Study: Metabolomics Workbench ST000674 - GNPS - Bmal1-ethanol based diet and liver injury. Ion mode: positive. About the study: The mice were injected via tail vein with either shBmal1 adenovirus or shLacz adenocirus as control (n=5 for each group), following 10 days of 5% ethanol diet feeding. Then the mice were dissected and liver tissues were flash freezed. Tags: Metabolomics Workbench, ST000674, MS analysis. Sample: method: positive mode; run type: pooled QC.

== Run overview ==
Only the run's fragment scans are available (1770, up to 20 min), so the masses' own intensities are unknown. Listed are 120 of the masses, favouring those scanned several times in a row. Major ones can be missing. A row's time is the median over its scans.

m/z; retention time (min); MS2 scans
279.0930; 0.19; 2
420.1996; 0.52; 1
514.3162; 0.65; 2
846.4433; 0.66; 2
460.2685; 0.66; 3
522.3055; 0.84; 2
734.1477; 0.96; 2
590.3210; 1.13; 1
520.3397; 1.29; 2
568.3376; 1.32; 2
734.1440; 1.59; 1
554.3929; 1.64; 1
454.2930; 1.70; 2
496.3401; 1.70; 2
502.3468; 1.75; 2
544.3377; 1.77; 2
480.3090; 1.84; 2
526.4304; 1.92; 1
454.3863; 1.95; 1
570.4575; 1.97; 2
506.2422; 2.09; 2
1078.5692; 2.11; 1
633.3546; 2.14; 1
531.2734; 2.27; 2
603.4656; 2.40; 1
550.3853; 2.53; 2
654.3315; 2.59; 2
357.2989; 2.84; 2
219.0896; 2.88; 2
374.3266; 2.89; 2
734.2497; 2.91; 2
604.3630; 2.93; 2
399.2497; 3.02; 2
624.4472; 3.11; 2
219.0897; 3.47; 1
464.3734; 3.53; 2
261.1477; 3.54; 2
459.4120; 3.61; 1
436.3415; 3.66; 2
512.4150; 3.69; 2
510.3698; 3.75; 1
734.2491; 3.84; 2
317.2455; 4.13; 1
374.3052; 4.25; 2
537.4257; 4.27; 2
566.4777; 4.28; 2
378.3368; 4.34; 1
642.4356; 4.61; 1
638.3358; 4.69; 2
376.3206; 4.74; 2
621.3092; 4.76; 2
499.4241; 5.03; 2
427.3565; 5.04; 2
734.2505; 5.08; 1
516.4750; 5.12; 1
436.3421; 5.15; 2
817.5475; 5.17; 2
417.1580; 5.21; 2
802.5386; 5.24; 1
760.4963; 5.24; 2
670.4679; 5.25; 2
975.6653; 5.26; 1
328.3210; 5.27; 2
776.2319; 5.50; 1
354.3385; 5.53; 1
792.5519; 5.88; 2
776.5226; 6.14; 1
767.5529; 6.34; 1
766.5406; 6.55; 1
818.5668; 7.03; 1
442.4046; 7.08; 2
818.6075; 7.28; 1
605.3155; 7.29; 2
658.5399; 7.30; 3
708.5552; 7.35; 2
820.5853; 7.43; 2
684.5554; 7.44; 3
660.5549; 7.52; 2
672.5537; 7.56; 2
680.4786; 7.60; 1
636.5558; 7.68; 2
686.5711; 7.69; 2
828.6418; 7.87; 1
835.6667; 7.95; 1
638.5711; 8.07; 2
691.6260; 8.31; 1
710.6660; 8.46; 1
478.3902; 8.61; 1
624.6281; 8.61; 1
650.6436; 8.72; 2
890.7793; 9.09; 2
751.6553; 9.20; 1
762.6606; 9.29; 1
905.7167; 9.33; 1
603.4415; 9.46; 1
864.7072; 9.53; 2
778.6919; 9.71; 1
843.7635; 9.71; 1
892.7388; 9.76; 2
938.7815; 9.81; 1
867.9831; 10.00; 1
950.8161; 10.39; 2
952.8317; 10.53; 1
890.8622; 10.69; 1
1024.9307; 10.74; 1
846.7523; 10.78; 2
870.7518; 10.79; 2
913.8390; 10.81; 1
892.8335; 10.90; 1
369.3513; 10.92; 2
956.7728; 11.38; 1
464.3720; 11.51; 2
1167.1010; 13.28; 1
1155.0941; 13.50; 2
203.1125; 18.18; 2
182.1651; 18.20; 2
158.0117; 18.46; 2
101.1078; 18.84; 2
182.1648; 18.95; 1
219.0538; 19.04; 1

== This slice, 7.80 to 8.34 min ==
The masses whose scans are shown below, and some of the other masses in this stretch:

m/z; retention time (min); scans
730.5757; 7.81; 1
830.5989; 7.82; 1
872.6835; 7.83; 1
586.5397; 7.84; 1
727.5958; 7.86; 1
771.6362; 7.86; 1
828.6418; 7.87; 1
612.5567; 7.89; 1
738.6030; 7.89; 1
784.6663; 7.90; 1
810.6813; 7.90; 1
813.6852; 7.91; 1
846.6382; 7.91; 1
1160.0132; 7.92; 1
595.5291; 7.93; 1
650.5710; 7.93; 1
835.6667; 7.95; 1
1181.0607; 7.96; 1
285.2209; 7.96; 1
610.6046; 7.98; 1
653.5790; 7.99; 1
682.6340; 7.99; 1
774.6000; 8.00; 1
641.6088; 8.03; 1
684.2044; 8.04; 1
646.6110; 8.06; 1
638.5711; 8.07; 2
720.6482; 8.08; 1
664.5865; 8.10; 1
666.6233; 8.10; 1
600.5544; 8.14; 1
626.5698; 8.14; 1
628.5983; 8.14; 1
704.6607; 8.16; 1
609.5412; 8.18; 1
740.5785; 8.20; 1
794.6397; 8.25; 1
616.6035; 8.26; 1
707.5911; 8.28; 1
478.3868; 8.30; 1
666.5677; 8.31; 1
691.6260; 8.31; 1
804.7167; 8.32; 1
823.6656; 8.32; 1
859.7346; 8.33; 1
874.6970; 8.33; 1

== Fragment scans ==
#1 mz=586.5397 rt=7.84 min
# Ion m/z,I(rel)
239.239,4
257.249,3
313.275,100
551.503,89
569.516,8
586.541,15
DG 16:0_16:0, C35H68O5, [M+NH4]+; diacylglycerol by its class-specific fragments.
Peaks: 313.275 C19H37O3+ | 551.503 C35H67O4+ (loss of H2O + NH3) | 569.516 C35H69O5+ (loss of NH3) | 586.541 C35H72NO5+ precursor

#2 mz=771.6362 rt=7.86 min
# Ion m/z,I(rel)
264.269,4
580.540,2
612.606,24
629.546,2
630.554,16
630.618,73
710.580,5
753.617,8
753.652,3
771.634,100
Likely formula C44H87N2O6P ([M+H]+, ion C44H88N2O6P+). Confidence 0.95. Likely class: Organic phosphoric acids and derivatives.
Peaks: 264.269 C18H34N+ | 630.618 C42H80NO2+ (loss of C2H8NO4P) | 771.634 C44H88N2O6P+ precursor

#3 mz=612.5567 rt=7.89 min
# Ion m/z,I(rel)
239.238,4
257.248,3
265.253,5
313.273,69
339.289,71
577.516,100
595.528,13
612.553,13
Fragments are those of a diacylglycerol. Mass fits DG 16:0_18:1, C37H70O5, as [M+NH4]+.
Peaks: 265.253 C18H33O+ | 313.273 C19H37O3+ | 339.289 C21H39O3+ | 577.516 C37H69O4+ (loss of H2O + NH3) | 595.528 C37H71O5+ (loss of NH3) | 612.553 C37H74NO5+ precursor

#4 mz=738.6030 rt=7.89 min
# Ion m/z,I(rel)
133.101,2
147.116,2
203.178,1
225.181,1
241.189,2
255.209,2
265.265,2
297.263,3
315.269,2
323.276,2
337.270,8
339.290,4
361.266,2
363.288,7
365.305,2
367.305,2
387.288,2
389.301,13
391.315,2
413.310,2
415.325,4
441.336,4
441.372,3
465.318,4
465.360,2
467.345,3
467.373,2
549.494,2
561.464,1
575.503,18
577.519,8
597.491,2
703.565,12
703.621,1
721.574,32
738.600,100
[M+NH4]+ of DG 44:8, C47H76O5 (rule-based lipid annotation).
Peaks: 133.101 C10H13+ | 255.209 C19H27+ | 315.269 C22H35O+ | 339.290 C21H39O3+ | 363.288 C23H39O3+ | 365.305 C23H41O3+ | 387.288 C25H39O3+ | 441.336 C29H45O3+ | 441.372 C30H49O2+ | 465.360 C28H49O5+ | 467.373 C28H51O5+ | 561.464 C39H61O2+ (loss of C8H19NO3) | 575.503 C37H67O4+ (loss of C10H13NO) | 577.519 C37H69O4+ (loss of C10H11NO) | 597.491 C39H65O4+ (loss of C8H15NO) | 703.565 C47H75O4+ (loss of H2O + NH3) | 721.574 C47H77O5+ (loss of NH3) | 738.600 C47H80NO5+ precursor

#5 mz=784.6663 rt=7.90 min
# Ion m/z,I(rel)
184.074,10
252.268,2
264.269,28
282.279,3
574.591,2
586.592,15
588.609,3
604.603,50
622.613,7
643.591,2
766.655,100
Likely formula C46H89NO8 ([M+H]+, ion C46H90NO8+). Confidence 1.00. Likely class: Sphingolipids.
Peaks: 264.269 C18H34N+ | 586.592 C40H76NO+ (loss of C6H14O7) | 604.603 C40H78NO2+ (loss of C6H12O6) | 622.613 C40H80NO3+ (loss of C6H10O5) | 766.655 C46H88NO7+ (loss of H2O)

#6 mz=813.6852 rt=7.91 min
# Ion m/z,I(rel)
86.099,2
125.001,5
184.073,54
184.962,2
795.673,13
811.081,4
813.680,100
SM 42:2;O2, C47H93N2O6P, [M+H]+; sphingomyelin by its class-specific fragments.
Peaks: 125.001 C2H6O4P+ | 184.073 C5H15NO4P+ | 795.673 C47H92N2O5P+ (loss of H2O) | 813.680 C47H94N2O6P+ precursor

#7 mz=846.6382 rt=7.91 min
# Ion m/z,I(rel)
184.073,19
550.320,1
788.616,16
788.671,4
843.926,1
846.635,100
[M+H]+ of PC O-42:7, C50H88NO7P (rule-based lipid annotation).
Peaks: 184.073 C5H15NO4P+ | 846.635 C50H89NO7P+ precursor

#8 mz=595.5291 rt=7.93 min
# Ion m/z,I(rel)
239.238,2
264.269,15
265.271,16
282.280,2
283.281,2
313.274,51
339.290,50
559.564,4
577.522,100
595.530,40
Elutes with scan 3, and the two masses fit one molecule, C37H70O5, as [M+NH4]+ there and [M+H]+ here. The ion is then C37H71O5+.
Peaks: 313.274 C19H37O3+ | 339.290 C21H39O3+ | 577.522 C37H69O4+ (loss of H2O) | 595.530 C37H71O5+ precursor

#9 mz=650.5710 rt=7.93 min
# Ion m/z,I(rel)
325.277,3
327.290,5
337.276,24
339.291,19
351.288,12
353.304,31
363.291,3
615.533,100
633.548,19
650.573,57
diacylglycerol; DG 37:3; C40H72O5; [M+NH4]+.
Peaks: 327.290 C20H39O3+ | 337.276 C21H37O3+ | 339.291 C21H39O3+ | 351.288 C22H39O3+ | 353.304 C22H41O3+ | 615.533 C40H71O4+ (loss of H2O + NH3) | 633.548 C40H73O5+ (loss of NH3) | 650.573 C40H76NO5+ precursor

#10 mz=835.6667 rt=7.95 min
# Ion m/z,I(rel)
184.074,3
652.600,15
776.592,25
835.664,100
Comes out with scan 6, and together they fit one molecule, C47H93N2O6P, as [M+H]+ there and [M+Na]+ here. Lipid SM 42:2;O2 (C47H93N2O6P, [M+Na]+); chains and positions are not fixed. Confidence 0.95.
Peaks: 776.592 C44H84NNaO6P+ (loss of C3H9N) | 835.664 C47H93N2NaO6P+ precursor

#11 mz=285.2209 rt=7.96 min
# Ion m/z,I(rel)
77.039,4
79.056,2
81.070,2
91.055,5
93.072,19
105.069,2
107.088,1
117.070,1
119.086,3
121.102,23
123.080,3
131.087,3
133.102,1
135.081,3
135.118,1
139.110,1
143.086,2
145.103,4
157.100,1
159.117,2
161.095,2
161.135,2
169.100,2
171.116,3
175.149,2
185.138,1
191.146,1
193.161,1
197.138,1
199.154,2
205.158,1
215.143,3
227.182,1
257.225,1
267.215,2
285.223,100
The ion is C20H29O+. Confidence 0.99. Likely class: Prenol lipids.
Peaks: 77.039 C6H5+ | 81.070 C6H9+ | 91.055 C7H7+ (loss of C13H22O) | 117.070 C9H9+ (loss of C11H20O) | 119.086 C9H11+ (loss of C11H18O) | 121.102 C9H13+ (loss of C11H16O) | 123.080 C8H11O+ (loss of C12H18) | 133.102 C10H13+ (loss of C10H16O) | 135.081 C9H11O+ (loss of C11H18) | 135.118 C10H15+ (loss of C10H14O) | 143.086 C11H11+ (loss of C9H18O) | 157.100 C12H13+ (loss of C8H16O) | 159.117 C12H15+ (loss of C8H14O) | 161.095 C11H13O+ (loss of C9H16) | 171.116 C13H15+ (loss of C7H14O) | 175.149 C13H19+ (loss of C7H10O) | 205.158 C14H21O+ (loss of C6H8) | 215.143 C15H19O+ (loss of C5H10) | 257.225 C19H29+ (loss of CO) | 285.223 C20H29O+ precursor

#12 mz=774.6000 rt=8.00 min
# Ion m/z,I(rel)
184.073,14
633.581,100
The ion is C43H85NO8P+. Confidence 1.00. Likely class: Glycerophospholipids.
Peaks: 184.073 C5H15NO4P+ | 633.581 C41H77O4+ (loss of C2H8NO4P)

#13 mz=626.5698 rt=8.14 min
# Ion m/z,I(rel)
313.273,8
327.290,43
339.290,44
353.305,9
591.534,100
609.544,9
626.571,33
Fragments are those of a diacylglycerol. Mass fits DG 17:0_18:1, C38H72O5, as [M+NH4]+.
Peaks: 313.273 C19H37O3+ | 327.290 C20H39O3+ | 339.290 C21H39O3+ | 353.305 C22H41O3+ | 591.534 C38H71O4+ (loss of H2O + NH3) | 609.544 C38H73O5+ (loss of NH3) | 626.571 C38H76NO5+ precursor

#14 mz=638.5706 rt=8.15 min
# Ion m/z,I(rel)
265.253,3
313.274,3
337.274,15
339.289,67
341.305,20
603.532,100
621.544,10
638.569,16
Level 3: DG 18:1_18:1 | C39H72O5 | [M+NH4]+.
Peaks: 337.274 C21H37O3+ | 339.289 C21H39O3+ | 341.305 C21H41O3+ | 603.532 C39H71O4+ (loss of H2O + NH3) | 621.544 C39H73O5+ (loss of NH3) | 638.569 C39H76NO5+ precursor

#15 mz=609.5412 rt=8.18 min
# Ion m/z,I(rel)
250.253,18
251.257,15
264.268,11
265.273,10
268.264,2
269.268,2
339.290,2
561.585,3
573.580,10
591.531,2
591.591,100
Comes out with scan 13, and together they fit one molecule, C38H72O5, as [M+NH4]+ there and [M+H]+ here. So this ion is probably C38H73O5+.

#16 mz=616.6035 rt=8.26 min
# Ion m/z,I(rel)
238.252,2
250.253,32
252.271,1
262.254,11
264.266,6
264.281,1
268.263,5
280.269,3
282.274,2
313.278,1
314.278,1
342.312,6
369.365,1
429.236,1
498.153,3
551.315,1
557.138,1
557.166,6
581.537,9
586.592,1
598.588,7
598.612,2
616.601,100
Tentatively the lipid Cer 41:2;O2 (C41H79NO3, [M+H-H2O]+). A better scan would help confirm this. Confidence 0.61.
Peaks: 238.252 C16H32N+ | 250.253 C17H32N+ | 262.254 C18H32N+ | 268.263 C17H34NO+ | 616.601 C41H78NO2+ precursor

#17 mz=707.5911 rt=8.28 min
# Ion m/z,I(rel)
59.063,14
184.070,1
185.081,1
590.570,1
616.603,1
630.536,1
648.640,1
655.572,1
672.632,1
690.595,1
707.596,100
Best ion formula, uncertain: C42H79N2O6+. Another ion of the same compound would help confirm this.

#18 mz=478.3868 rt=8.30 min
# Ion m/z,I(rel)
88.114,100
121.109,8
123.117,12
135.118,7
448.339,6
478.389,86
The ion is C29H52NO4+. A better scan would help confirm this.

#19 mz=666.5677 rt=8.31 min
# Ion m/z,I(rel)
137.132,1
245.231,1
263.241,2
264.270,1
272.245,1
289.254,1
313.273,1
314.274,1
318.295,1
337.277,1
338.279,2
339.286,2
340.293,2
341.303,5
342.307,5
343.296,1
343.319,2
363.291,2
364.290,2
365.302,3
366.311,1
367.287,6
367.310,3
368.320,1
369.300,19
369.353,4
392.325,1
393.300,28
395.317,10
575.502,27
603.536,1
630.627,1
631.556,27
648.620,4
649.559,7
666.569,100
Best ion formula, uncertain: C40H76NO6+. Confidence 0.88.
Peaks: 343.319 C21H43O3+ | 363.291 C23H39O3+ | 367.287 C22H39O4+ | 369.300 C22H41O4+ | 393.300 C24H41O4+ | 395.317 C24H43O4+ | 575.502 C37H67O4+ (loss of C3H9NO2) | 631.556 C40H73NO4+• | 666.569 C40H76NO6+ precursor

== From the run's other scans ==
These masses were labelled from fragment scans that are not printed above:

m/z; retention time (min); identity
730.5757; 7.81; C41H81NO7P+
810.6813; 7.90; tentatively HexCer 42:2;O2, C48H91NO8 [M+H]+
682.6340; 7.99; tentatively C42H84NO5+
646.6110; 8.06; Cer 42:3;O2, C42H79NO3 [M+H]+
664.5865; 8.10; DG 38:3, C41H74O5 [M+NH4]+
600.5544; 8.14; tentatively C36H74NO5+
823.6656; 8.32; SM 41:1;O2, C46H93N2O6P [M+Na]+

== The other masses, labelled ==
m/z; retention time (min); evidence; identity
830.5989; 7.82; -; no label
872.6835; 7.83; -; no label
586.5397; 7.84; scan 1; DG 16:0_16:0, C35H68O5 [M+NH4]+
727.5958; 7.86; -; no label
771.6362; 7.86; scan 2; probably C44H87N2O6P [M+H]+
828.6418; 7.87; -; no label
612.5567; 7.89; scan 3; DG 16:0_18:1, C37H70O5 [M+NH4]+
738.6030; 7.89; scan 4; DG 44:8, C47H76O5 [M+NH4]+
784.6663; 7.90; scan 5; probably C46H89NO8 [M+H]+
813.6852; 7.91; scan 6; SM 42:2;O2, C47H93N2O6P [M+H]+
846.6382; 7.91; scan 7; PC O-42:7, C50H88NO7P [M+H]+
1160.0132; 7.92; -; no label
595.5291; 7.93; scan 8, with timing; probably [M+H]+ of the molecule that gives 612.5567 (DG 16:0_18:1)
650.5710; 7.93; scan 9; DG 37:3, C40H72O5 [M+NH4]+
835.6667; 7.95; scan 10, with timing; probably [M+Na]+ of the molecule that gives 813.6852 (SM 42:2;O2)
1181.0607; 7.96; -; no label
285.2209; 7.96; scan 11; C20H29O+
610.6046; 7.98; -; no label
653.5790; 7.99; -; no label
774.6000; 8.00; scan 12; C43H85NO8P+
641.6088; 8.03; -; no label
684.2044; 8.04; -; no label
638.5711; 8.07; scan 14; DG 18:1_18:1, C39H72O5 [M+NH4]+
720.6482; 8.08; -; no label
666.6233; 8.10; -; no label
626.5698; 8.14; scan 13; DG 17:0_18:1, C38H72O5 [M+NH4]+
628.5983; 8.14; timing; probably [M+H-H2O]+ of the molecule that gives 646.6110 (Cer 42:3;O2)
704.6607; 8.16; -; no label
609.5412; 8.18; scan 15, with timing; probably [M+H]+ of the molecule that gives 626.5698 (DG 17:0_18:1)
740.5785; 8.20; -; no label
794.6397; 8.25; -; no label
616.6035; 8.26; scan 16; tentatively Cer 41:2;O2, C41H79NO3 [M+H-H2O]+
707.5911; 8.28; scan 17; tentatively C42H79N2O6+
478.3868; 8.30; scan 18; probably C29H52NO4+
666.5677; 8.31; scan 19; tentatively C40H76NO6+
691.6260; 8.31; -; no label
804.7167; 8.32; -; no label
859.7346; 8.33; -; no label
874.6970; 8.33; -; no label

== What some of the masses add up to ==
- At 7.89 min, 2 masses probably come from one molecule, DG 16:0_18:1 (C37H70O5): 612.5567 [M+NH4]+ and 595.5291 [M+H]+.
- At 7.91 min, 2 masses probably come from one molecule, SM 42:2;O2 (C47H93N2O6P): 813.6852 [M+H]+ and 835.6667 [M+Na]+.
- At 8.06 min, 2 masses probably come from one molecule, Cer 42:3;O2 (C42H79NO3): 646.6110 [M+H]+ and 628.5983 [M+H-H2O]+.
- At 8.14 min, 2 masses probably come from one molecule, DG 17:0_18:1 (C38H72O5): 626.5698 [M+NH4]+ and 609.5412 [M+H]+.